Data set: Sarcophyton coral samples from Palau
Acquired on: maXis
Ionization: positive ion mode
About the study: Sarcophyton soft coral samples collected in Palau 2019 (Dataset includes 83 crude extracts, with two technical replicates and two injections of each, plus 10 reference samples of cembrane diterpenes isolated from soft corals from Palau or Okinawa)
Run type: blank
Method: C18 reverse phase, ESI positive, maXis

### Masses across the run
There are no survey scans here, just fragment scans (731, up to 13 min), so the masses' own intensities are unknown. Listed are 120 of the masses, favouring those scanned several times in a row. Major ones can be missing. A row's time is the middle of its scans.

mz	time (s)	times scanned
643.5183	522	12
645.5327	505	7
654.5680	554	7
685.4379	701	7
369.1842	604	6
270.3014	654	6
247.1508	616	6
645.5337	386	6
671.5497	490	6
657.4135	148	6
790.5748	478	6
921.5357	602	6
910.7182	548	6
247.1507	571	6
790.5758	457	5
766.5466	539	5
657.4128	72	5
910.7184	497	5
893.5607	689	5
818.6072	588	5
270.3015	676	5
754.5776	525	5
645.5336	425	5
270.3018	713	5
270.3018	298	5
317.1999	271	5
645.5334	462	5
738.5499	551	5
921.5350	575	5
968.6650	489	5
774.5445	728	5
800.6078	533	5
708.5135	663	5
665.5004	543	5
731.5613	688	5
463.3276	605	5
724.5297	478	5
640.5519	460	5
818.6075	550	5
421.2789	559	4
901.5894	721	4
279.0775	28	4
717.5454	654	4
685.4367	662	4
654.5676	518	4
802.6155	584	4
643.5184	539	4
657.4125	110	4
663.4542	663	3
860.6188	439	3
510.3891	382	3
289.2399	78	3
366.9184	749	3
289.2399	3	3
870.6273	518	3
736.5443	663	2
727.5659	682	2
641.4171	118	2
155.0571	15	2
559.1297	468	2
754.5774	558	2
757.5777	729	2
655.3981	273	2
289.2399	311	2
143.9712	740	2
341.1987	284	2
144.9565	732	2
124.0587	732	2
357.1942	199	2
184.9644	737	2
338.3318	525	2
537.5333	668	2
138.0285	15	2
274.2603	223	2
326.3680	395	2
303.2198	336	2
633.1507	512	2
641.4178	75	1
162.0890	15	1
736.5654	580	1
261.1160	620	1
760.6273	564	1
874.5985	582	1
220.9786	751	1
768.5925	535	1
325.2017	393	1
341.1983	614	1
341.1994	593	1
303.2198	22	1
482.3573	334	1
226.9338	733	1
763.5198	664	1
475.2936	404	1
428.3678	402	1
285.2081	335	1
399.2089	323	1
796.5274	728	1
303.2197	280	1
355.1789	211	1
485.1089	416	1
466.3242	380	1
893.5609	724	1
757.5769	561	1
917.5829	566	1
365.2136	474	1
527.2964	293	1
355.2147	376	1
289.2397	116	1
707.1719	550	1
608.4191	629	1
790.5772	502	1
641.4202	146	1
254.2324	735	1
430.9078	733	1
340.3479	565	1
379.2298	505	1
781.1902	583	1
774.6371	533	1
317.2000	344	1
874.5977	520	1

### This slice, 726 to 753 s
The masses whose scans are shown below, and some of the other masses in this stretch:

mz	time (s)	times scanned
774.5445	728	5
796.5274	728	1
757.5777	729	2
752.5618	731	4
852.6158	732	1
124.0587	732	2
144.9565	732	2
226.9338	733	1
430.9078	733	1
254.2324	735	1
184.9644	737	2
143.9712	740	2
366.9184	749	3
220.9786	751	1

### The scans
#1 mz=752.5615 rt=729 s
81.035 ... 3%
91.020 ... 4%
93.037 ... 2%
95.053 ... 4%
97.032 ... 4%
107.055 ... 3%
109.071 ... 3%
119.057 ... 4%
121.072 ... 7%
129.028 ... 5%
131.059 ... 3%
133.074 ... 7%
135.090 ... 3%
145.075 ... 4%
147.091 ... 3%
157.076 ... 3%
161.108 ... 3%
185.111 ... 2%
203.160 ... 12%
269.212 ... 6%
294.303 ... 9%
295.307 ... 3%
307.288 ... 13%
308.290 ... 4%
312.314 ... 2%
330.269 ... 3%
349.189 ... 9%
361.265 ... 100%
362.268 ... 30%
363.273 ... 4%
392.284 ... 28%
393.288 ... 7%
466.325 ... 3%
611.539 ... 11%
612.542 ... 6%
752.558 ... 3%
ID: Neutral losses: C2H8NO4P to 611.539. Tentatively the lipid PE O-38:5 (C43H78NO7P, [M+H]+). This scan alone may not settle the call.

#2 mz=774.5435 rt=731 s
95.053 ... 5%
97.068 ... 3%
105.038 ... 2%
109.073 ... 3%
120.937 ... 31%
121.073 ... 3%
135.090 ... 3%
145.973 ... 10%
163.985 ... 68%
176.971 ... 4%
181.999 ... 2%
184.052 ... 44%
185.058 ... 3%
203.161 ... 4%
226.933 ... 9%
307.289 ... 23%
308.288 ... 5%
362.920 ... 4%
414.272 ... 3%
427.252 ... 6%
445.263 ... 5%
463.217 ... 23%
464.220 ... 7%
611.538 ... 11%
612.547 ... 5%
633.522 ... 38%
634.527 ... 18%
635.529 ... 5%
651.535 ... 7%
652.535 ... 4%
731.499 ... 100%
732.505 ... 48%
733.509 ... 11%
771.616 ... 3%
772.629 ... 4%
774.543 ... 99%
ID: Neutral losses: C2H8NO4P to 633.522. Tentatively the lipid PE O-38:5 (C43H78NO7P, [M+Na]+). This ion alone may not settle the call.

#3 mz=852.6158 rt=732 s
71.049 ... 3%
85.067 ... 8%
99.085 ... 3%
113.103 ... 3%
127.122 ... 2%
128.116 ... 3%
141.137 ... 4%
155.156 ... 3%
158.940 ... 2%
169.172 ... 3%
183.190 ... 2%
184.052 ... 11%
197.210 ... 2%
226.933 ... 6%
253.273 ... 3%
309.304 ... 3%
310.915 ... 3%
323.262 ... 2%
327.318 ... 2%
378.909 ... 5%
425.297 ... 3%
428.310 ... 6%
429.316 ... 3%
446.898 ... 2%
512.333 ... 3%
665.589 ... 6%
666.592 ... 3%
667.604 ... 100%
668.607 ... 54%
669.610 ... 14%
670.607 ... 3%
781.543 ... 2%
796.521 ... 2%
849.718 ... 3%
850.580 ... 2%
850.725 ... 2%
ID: Tentative composition C48H87NO9P+.

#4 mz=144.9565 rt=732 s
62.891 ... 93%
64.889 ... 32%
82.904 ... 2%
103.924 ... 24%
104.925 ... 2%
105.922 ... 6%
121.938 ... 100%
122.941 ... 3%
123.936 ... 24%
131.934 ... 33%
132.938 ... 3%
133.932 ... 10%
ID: Reads as inorganic or metal-containing ion.

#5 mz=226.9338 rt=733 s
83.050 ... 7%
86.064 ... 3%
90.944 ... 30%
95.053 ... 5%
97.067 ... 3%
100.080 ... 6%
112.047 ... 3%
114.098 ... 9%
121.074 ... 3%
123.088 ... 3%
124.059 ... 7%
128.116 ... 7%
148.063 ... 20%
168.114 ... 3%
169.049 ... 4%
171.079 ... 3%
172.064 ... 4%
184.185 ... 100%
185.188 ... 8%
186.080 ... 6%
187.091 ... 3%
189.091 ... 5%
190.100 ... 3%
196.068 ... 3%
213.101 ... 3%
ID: Reads as inorganic or metal-containing ion. This scan alone may not settle the call.

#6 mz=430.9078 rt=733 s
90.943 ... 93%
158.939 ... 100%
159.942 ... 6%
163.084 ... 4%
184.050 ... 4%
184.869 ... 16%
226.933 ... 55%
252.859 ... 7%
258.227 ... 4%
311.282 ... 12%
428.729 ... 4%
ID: Reads as inorganic or metal-containing ion.

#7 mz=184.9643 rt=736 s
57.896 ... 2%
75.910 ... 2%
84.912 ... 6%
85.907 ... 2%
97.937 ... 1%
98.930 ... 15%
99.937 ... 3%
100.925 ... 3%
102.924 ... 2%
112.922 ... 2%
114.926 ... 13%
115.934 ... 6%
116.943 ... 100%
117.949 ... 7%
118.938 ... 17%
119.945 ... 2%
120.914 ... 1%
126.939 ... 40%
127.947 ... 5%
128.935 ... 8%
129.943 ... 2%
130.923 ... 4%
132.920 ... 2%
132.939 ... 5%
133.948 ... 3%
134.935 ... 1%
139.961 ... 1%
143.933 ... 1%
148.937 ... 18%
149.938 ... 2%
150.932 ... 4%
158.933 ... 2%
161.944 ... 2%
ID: Reads as inorganic or metal-containing ion.

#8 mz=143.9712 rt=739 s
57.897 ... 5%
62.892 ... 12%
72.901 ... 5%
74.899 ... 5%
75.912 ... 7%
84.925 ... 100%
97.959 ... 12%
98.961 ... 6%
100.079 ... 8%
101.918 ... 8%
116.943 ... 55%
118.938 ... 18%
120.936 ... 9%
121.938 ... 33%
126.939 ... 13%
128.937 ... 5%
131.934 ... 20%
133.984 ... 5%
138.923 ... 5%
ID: Reads as inorganic or metal-containing ion.

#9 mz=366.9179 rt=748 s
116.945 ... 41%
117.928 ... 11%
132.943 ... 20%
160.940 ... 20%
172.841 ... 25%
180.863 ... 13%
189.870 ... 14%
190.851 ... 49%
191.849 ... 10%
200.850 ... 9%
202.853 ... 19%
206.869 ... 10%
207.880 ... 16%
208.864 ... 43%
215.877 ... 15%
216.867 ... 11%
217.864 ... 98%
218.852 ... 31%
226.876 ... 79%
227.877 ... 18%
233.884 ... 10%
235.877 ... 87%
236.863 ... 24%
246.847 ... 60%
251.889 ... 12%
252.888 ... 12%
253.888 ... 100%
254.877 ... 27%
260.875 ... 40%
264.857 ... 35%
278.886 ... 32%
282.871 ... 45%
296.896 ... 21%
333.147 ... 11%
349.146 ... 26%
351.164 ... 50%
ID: Reads as inorganic or metal-containing ion.

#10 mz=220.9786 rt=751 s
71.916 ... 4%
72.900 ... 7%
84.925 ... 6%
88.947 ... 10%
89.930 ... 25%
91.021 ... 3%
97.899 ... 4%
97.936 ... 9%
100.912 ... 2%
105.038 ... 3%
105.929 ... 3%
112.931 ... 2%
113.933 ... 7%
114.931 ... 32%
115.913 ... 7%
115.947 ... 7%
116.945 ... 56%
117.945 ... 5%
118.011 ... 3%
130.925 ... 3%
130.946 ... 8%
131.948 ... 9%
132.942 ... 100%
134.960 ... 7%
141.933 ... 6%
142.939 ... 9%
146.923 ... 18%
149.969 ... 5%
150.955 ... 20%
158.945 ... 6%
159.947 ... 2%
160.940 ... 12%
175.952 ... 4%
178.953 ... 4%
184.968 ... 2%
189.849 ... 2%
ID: Reads as inorganic or metal-containing ion.

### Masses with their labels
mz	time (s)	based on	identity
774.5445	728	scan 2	tentatively PE O-38:5, C43H78NO7P [M+Na]+
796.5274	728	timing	probably [M+2Na-H]+ of the molecule that gives 774.5445 (tentatively PE O-38:5)
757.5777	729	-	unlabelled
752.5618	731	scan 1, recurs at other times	tentatively PE O-38:5, C43H78NO7P [M+H]+ (perhaps background, or a peak's tail)
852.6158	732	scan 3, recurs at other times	tentatively C48H87NO9P+ (perhaps background, or a peak's tail)
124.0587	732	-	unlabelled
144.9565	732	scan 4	probably an inorganic or metal-containing ion
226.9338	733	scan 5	probably an inorganic or metal-containing ion
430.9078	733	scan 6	probably an inorganic or metal-containing ion
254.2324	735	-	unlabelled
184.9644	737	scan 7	probably an inorganic or metal-containing ion
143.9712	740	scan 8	probably an inorganic or metal-containing ion
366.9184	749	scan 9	probably an inorganic or metal-containing ion
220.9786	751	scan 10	probably an inorganic or metal-containing ion

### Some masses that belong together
- At 728 s, 2 masses probably come from one molecule, tentatively PE O-38:5 (C43H78NO7P): 774.5445 [M+Na]+ and 796.5274 [M+2Na-H]+.